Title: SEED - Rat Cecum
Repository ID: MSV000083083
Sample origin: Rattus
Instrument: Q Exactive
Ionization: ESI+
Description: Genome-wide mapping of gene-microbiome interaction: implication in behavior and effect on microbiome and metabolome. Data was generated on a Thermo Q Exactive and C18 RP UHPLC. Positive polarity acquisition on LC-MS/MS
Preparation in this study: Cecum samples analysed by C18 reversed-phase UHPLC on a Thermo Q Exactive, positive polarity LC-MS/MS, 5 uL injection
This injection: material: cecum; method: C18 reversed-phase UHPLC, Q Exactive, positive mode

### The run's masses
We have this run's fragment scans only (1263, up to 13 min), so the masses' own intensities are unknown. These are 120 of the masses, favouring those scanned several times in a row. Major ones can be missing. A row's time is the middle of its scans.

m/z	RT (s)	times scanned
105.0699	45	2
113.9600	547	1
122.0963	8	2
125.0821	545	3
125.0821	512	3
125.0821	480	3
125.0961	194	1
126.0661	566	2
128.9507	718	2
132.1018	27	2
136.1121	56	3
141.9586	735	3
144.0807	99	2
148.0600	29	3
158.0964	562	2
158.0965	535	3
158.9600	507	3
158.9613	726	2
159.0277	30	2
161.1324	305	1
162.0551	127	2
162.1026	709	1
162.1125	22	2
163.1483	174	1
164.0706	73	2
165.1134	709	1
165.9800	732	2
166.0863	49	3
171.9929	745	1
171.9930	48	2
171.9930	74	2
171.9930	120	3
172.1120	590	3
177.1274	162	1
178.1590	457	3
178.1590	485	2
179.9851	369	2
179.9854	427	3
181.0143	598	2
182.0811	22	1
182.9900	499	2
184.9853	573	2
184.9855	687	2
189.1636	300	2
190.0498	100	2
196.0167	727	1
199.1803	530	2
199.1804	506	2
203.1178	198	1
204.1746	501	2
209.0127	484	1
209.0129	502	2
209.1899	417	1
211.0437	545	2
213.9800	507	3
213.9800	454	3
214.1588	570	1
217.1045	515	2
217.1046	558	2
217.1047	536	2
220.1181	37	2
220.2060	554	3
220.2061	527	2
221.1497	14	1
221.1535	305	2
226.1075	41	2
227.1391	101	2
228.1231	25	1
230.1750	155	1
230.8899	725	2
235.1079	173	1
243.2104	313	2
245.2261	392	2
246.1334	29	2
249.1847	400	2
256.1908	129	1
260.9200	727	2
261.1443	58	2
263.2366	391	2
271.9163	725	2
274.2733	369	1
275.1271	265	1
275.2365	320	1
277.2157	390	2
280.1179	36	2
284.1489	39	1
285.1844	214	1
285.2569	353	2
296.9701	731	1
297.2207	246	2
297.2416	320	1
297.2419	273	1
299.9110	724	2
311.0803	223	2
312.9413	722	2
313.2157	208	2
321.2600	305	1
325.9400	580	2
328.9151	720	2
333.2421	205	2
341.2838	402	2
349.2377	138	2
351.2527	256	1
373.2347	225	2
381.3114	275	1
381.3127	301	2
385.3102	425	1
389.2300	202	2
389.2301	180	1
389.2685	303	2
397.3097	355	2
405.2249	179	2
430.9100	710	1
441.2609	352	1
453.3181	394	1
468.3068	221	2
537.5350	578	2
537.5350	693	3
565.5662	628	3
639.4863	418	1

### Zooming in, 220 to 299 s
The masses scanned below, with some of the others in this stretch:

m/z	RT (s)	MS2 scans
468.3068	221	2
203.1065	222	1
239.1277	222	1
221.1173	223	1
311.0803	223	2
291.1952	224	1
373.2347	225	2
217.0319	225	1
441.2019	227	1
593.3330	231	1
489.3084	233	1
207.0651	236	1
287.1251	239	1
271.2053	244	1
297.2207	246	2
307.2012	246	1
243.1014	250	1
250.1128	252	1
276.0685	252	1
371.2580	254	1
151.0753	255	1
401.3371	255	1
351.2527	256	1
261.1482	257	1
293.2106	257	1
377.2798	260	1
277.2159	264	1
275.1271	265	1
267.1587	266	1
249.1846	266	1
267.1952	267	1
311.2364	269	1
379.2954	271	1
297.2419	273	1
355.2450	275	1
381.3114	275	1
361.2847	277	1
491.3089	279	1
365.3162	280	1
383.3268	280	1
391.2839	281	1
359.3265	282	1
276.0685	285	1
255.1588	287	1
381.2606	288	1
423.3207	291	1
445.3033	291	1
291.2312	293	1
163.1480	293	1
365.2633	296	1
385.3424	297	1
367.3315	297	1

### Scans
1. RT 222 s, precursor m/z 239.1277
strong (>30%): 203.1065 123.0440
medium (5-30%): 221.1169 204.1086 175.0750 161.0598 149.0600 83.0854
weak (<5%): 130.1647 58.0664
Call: Likely formula C13H18O4 ([M+H]+, ion C13H19O4+).
Structure candidates for C13H18O4 [M+H]+, most likely first:
- 7-(3,5-dihydroxyphenyl)heptanoic acid, O=C(O)CCCCCCc1cc(O)cc(O)c1 (in silico) 0.19
- other 0.81
Peaks:
- 83.0854: C6H11+
- 123.0440: C7H7O2+
- 149.0600: C9H9O2+ (loss of C4H10O2)
- 161.0598: C10H9O2+
- 175.0750: C11H11O2+
- 203.1065: C13H15O2+ (loss of 2 H2O)
- 221.1169: C13H17O3+ (loss of H2O)

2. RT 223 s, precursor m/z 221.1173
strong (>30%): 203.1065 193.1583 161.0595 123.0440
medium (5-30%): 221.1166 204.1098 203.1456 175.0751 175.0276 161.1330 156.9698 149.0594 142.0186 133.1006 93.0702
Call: Elutes with scan 1, and the two masses fit one molecule, C13H18O4, as [M+H]+ there and [M+H-H2O]+ here. So this ion is probably C13H17O3+.
Peaks:
- 93.0702: C7H9+
- 123.0440: C7H7O2+ (loss of C6H10O)
- 133.1006: C10H13+ (loss of C3H4O3)
- 149.0594: C9H9O2+ (loss of C4H8O)
- 161.0595: C10H9O2+ (loss of C3H8O)
- 175.0751: C11H11O2+ (loss of C2H6O)
- 203.1065: C13H15O2+ (loss of H2O)
- 221.1166: C13H17O3+ precursor

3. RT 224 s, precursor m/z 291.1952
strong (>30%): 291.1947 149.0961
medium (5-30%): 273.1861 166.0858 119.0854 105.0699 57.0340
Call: The ion is C18H27O3+.
Structure candidates for C18H26O3 [M+H]+, most likely first:
- Ecklonialactone A, CCC1OC(=O)CCCCC=CCC=CC2C1CC1OC12 0.11
- COc1c(C)cc(CCC2(CC(=O)O)CCCC2)cc1C 0.10
- C=C(C)C1OOC2(OC1C1CC1)C1CC3CC(C1)CC2C3 0.09
- other 0.70
Peaks:
- 57.0340: C3H5O+
- 105.0699: C8H9+
- 119.0854: C9H11+
- 149.0961: C10H13O+
- 291.1947: C18H27O3+ precursor

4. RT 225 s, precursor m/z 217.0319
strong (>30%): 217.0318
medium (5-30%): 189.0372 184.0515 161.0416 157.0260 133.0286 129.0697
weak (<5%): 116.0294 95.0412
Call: Best ion formula, uncertain: C12H9O2S+.
Structure candidates for C12H8O2S [M+H]+, most likely first:
- 9-methylfuro[3,2-g]chromene-7-thione, Cc1c2occc2cc2ccc(=S)oc12 0.05
- 8-hydroxy-4H-benzo[f][1]benzothiol-9-one, O=C1c2sccc2Cc2cccc(O)c21 0.05
- O=c1c2c(sc3ccc(O)cc13)C=CC2 (in silico) 0.03
- other 0.87
Peaks:
- 129.0697: C10H9+ (loss of C2O2S)
- 133.0286: C8H5O2+ (loss of C4H4S)
- 161.0416: C10H9S+ (loss of C2O2)
- 184.0515: C12H8O2+•
- 189.0372: C11H9OS+ (loss of CO)
- 217.0318: C12H9O2S+ precursor

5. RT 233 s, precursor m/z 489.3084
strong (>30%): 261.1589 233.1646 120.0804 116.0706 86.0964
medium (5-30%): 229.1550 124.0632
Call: The ion is C26H41N4O5+.
Peaks:
- 86.0964: C5H12N+
- 116.0706: C5H10NO2+
- 120.0804: C8H10N+
- 229.1550: C11H21N2O3+
- 233.1646: C14H21N2O+
- 261.1589: C15H21N2O2+

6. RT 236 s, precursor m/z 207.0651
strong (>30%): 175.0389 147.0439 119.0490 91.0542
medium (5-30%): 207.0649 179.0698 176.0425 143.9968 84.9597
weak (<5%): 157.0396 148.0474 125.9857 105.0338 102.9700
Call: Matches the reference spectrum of Sinapic acid. Formula C11H12O5, ion [M+H-H2O]+, structure C(=O)(O)C=Cc1cc(OC)c(O)c(OC)c1.
Peaks:
- 91.0542: C7H7+ benzyl/tropylium
- 105.0338: C7H5O+
- 119.0490: C8H7O+ (loss of C3H4O3)
- 147.0439: C9H7O2+ coumaroyl acylium
- 175.0389: C10H7O3+ (loss of CH4O)
- 179.0698: C10H11O3+ (loss of CO)
- 207.0649: C11H11O4+ precursor

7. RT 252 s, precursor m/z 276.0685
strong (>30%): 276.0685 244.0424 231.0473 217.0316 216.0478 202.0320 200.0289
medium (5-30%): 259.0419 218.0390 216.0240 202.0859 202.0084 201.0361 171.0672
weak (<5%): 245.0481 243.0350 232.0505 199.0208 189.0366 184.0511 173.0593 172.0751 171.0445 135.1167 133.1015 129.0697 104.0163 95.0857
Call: The ion is C14H14NO3S+.
Peaks:
- 104.0163: C3H6NOS+
- 173.0593: C11H9O2+
- 199.0208: C12H7OS+ (loss of C2H7NO2)
- 200.0289: C12H8OS+•
- 201.0361: C12H9OS+ (loss of C2H5NO2)
- 202.0084: C11H6O2S+•
- 202.0320: C11H8NOS+ (loss of C3H6O2)
- 202.0859: C12H12NO2+ (loss of C2H2OS)
- 216.0240: C12H8O2S+•
- 216.0478: C12H10NOS+ (loss of C2H4O2)
- 217.0316: C12H9O2S+ (loss of C2H5NO)
- 218.0390: C12H10O2S+•
- 231.0473: C13H11O2S+ (loss of CH3NO)
- 244.0424: C13H10NO2S+ (loss of CH4O)
- 259.0419: C14H11O3S+ (loss of NH3)
- 276.0685: C14H14NO3S+ precursor

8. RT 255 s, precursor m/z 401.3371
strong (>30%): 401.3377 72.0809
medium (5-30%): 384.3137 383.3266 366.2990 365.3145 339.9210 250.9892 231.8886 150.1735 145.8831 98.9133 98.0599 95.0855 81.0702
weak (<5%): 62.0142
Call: Likely formula C22H44N2O4 ([M+H]+, ion C22H45N2O4+).
Peaks:
- 72.0809: C4H10N+
- 81.0702: C6H9+
- 95.0855: C7H11+
- 98.0599: C5H8NO+
- 365.3145: C22H41N2O2+ (loss of 2 H2O)
- 366.2990: C22H40NO3+ (loss of H2O + NH3)
- 383.3266: C22H43N2O3+ (loss of H2O)
- 401.3377: C22H45N2O4+ precursor

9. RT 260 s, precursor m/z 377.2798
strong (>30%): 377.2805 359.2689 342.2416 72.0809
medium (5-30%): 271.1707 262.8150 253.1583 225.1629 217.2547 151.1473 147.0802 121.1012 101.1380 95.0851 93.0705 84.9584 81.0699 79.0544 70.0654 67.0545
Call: Likely formula C22H36N2O3 ([M+H]+, ion C22H37N2O3+).
Peaks:
- 67.0545: C5H7+
- 70.0654: C4H8N+
- 72.0809: C4H10N+
- 79.0544: C6H7+
- 81.0699: C6H9+
- 93.0705: C7H9+
- 95.0851: C7H11+
- 121.1012: C9H13+
- 147.0802: C10H11O+
- 151.1473: C11H19+
- 342.2416: C22H32NO2+ (loss of H2O + NH3)
- 359.2689: C22H35N2O2+ (loss of H2O)
- 377.2805: C22H37N2O3+ precursor

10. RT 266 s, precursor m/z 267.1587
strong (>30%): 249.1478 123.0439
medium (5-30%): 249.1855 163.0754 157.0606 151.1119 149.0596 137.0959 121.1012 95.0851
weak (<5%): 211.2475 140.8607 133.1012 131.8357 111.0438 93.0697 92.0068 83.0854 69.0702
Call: The ion is C15H23O4+.
Peaks:
- 69.0702: C5H9+
- 83.0854: C6H11+
- 93.0697: C7H9+
- 95.0851: C7H11+
- 121.1012: C9H13+
- 123.0439: C7H7O2+
- 137.0959: C9H13O+
- 149.0596: C9H9O2+
- 151.1119: C10H15O+
- 163.0754: C10H11O2+
- 249.1478: C15H21O3+ (loss of H2O)

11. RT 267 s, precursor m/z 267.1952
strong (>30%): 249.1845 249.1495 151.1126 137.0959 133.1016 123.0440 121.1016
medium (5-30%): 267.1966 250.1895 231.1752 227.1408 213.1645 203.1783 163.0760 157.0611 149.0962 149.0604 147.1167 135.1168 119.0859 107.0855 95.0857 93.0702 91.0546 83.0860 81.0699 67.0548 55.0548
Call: The ion is C16H27O3+.
Peaks:
- 55.0548: C4H7+
- 67.0548: C5H7+
- 81.0699: C6H9+
- 83.0860: C6H11+
- 91.0546: C7H7+
- 93.0702: C7H9+
- 95.0857: C7H11+
- 107.0855: C8H11+
- 119.0859: C9H11+
- 121.1016: C9H13+
- 123.0440: C7H7O2+
- 133.1016: C10H13+
- 135.1168: C10H15+
- 137.0959: C9H13O+
- 147.1167: C11H15+
- 149.0962: C10H13O+
- 151.1126: C10H15O+
- 213.1645: C16H21+ (loss of 3 H2O)
- 231.1752: C16H23O+ (loss of 2 H2O)
- 249.1845: C16H25O2+ (loss of H2O)
- 267.1966: C16H27O3+ precursor

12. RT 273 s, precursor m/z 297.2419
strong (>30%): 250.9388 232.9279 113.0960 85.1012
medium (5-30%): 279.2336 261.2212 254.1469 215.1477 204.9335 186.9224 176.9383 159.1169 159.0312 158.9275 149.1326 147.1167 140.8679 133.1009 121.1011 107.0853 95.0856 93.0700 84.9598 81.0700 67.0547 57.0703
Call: The ion is C18H33O3+.
Peaks:
- 57.0703: C4H9+
- 67.0547: C5H7+
- 81.0700: C6H9+
- 85.1012: C6H13+
- 93.0700: C7H9+
- 95.0856: C7H11+
- 107.0853: C8H11+
- 113.0960: C7H13O+
- 121.1011: C9H13+
- 133.1009: C10H13+
- 147.1167: C11H15+
- 149.1326: C11H17+
- 159.1169: C12H15+
- 261.2212: C18H29O+ (loss of 2 H2O)

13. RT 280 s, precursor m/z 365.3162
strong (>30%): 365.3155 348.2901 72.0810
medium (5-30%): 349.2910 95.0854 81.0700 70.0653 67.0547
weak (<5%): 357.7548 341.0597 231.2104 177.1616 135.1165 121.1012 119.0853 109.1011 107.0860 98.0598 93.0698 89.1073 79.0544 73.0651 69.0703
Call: The ion is C22H41N2O2+.
Peaks:
- 67.0547: C5H7+
- 70.0653: C4H8N+
- 72.0810: C4H10N+
- 81.0700: C6H9+
- 89.1073: C4H13N2+
- 93.0698: C7H9+
- 95.0854: C7H11+
- 109.1011: C8H13+
- 121.1012: C9H13+
- 348.2901: C22H38NO2+ (loss of NH3)
- 365.3155: C22H41N2O2+ precursor

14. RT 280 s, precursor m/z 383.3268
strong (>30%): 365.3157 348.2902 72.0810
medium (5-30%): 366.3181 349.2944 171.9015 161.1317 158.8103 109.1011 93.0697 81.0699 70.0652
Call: Likely formula C22H42N2O3 ([M+H]+, ion C22H43N2O3+).
Peaks:
- 70.0652: C4H8N+
- 72.0810: C4H10N+
- 81.0699: C6H9+
- 93.0697: C7H9+
- 109.1011: C8H13+
- 161.1317: C12H17+
- 348.2902: C22H38NO2+ (loss of H2O + NH3)
- 365.3157: C22H41N2O2+ (loss of H2O)

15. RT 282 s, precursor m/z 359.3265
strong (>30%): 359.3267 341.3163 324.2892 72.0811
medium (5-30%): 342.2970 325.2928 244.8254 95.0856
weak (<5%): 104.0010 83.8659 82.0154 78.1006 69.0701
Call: Likely formula C20H42N2O3 ([M+H]+, ion C20H43N2O3+).
Structure candidates for C20H42N2O3 [M+H]+, most likely first:
- NCCCCNC(=O)CCCCCCCCC(O)CCCCCCO (in silico) 0.09
- NCCCCNC(=O)CCCCCCCC(O)CCCCCCCO (in silico) 0.07
- other 0.84
Peaks:
- 72.0811: C4H10N+
- 95.0856: C7H11+
- 324.2892: C20H38NO2+ (loss of H2O + NH3)
- 341.3163: C20H41N2O2+ (loss of H2O)
- 359.3267: C20H43N2O3+ precursor

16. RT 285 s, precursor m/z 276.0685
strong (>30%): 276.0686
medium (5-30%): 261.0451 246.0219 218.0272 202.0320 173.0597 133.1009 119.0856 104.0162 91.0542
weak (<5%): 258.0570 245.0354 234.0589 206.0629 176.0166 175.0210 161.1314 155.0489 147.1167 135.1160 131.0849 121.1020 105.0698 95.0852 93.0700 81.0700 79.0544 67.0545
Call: Likely formula C14H13NO3S ([M+H]+, ion C14H14NO3S+).
Peaks:
- 67.0545: C5H7+
- 79.0544: C6H7+
- 81.0700: C6H9+
- 91.0542: C7H7+
- 93.0700: C7H9+
- 104.0162: C3H6NOS+
- 105.0698: C8H9+
- 119.0856: C9H11+
- 131.0849: C10H11+
- 155.0489: C11H7O+
- 173.0597: C11H9O2+
- 175.0210: C10H7OS+
- 176.0166: C9H6NOS+
- 202.0320: C11H8NOS+ (loss of C3H6O2)
- 206.0629: C11H12NOS+ (loss of C3H2O2)
- 218.0272: C11H8NO2S+ (loss of C3H6O)
- 234.0589: C12H12NO2S+ (loss of C2H2O)
- 246.0219: C12H8NO3S+ (loss of C2H6)
- 261.0451: C13H11NO3S+•
- 276.0686: C14H14NO3S+ precursor

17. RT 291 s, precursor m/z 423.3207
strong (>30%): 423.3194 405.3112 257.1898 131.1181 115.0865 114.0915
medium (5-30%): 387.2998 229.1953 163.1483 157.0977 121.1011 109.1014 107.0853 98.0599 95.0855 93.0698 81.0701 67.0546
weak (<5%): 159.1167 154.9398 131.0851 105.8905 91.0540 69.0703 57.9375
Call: Likely formula C24H42N2O4 ([M+H]+, ion C24H43N2O4+).
Peaks:
- 67.0546: C5H7+
- 69.0703: C5H9+
- 81.0701: C6H9+
- 91.0540: C7H7+
- 93.0698: C7H9+
- 95.0855: C7H11+
- 98.0599: C5H8NO+
- 107.0853: C8H11+
- 109.1014: C8H13+
- 114.0915: C6H12NO+
- 115.0865: C5H11N2O+
- 121.1011: C9H13+
- 131.0851: C10H11+
- 131.1181: C6H15N2O+
- 157.0977: C7H13N2O2+
- 159.1167: C12H15+
- 163.1483: C12H19+
- 229.1953: C17H25+
- 387.2998: C24H39N2O2+ (loss of 2 H2O)
- 405.3112: C24H41N2O3+ (loss of H2O)
- 423.3194: C24H43N2O4+ precursor

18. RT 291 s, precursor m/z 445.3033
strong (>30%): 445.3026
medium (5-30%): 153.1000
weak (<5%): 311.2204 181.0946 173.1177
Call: Appears at about the same time as scan 17, and the two masses fit one molecule, C24H42N2O4, as [M+H]+ there and [M+Na]+ here. So this ion is probably C24H42N2NaO4+.
Peaks:
- 153.1000: C6H14N2NaO+
- 173.1177: C9H17O3+
- 181.0946: C7H14N2NaO2+
- 445.3026: C24H42N2NaO4+ precursor

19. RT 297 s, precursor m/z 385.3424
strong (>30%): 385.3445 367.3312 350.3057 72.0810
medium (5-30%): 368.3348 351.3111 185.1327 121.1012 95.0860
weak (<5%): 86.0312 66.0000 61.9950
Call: Likely formula C22H44N2O3 ([M+H]+, ion C22H45N2O3+).
Peaks:
- 72.0810: C4H10N+
- 95.0860: C7H11+
- 121.1012: C9H13+
- 185.1327: C14H17+
- 350.3057: C22H40NO2+ (loss of H2O + NH3)
- 367.3312: C22H43N2O2+ (loss of H2O)
- 385.3445: C22H45N2O3+ precursor

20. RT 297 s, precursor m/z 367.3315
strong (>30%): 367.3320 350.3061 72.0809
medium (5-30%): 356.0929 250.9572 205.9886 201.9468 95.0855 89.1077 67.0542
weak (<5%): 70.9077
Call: Appears at about the same time as scan 19, and the two masses fit one molecule, C22H44N2O3, as [M+H]+ there and [M+H-H2O]+ here. That would make the ion C22H43N2O2+.
Peaks:
- 67.0542: C5H7+
- 72.0809: C4H10N+
- 89.1077: C4H13N2+
- 95.0855: C7H11+
- 350.3061: C22H40NO2+ (loss of NH3)
- 367.3320: C22H43N2O2+ precursor

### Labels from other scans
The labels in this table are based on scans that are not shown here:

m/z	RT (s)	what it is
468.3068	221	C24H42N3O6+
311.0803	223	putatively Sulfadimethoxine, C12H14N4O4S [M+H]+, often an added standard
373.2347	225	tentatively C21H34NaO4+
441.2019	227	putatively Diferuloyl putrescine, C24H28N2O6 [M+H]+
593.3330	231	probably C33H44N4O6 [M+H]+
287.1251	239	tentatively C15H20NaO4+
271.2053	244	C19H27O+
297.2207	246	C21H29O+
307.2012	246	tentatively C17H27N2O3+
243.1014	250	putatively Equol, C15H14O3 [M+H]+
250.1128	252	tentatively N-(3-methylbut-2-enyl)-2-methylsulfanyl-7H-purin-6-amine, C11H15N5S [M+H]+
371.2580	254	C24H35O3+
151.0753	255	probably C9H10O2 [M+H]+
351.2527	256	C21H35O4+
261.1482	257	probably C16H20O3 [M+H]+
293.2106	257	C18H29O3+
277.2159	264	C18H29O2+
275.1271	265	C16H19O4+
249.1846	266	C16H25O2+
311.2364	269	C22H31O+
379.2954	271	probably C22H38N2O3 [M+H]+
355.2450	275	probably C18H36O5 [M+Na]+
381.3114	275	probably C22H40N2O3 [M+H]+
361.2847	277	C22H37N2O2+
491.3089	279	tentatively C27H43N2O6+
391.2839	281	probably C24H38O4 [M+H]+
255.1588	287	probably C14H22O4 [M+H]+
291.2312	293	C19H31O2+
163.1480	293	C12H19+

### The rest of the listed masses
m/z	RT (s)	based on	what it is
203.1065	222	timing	probably [M+H-2H2O]+ of the molecule that gives 239.1277 (C13H18O4)
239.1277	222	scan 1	probably C13H18O4 [M+H]+
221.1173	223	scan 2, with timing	probably [M+H-H2O]+ of the molecule that gives 239.1277 (C13H18O4)
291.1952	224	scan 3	C18H27O3+
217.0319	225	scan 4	tentatively C12H9O2S+
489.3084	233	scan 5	C26H41N4O5+
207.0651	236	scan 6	putatively Sinapic acid, C11H12O5 [M+H-H2O]+
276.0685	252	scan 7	C14H14NO3S+
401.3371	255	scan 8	probably C22H44N2O4 [M+H]+
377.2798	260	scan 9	probably C22H36N2O3 [M+H]+
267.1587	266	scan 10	C15H23O4+
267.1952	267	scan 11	C16H27O3+
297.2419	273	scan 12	C18H33O3+
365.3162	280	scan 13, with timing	probably [M+H-H2O]+ of the molecule that gives 383.3268 (C22H42N2O3)
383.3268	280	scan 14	probably C22H42N2O3 [M+H]+
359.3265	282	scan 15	probably C20H42N2O3 [M+H]+
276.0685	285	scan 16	probably C14H13NO3S [M+H]+
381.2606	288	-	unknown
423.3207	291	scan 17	probably C24H42N2O4 [M+H]+
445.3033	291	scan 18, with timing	probably [M+Na]+ of the molecule that gives 423.3207 (C24H42N2O4)
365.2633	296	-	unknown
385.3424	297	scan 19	probably C22H44N2O3 [M+H]+
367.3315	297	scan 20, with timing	probably [M+H-H2O]+ of the molecule that gives 385.3424 (C22H44N2O3)

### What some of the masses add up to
- At 222 s, 3 masses probably come from one molecule, C13H18O4: 239.1277 [M+H]+, 221.1173 [M+H-H2O]+ and 203.1065 [M+H-2H2O]+.
- At 280 s, 2 masses probably come from one molecule, C22H42N2O3: 383.3268 [M+H]+ and 365.3162 [M+H-H2O]+.
- At 291 s, 2 masses probably come from one molecule, C24H42N2O4: 423.3207 [M+H]+ and 445.3033 [M+Na]+.
- At 297 s, 2 masses probably come from one molecule, C22H44N2O3: 385.3424 [M+H]+ and 367.3315 [M+H-H2O]+.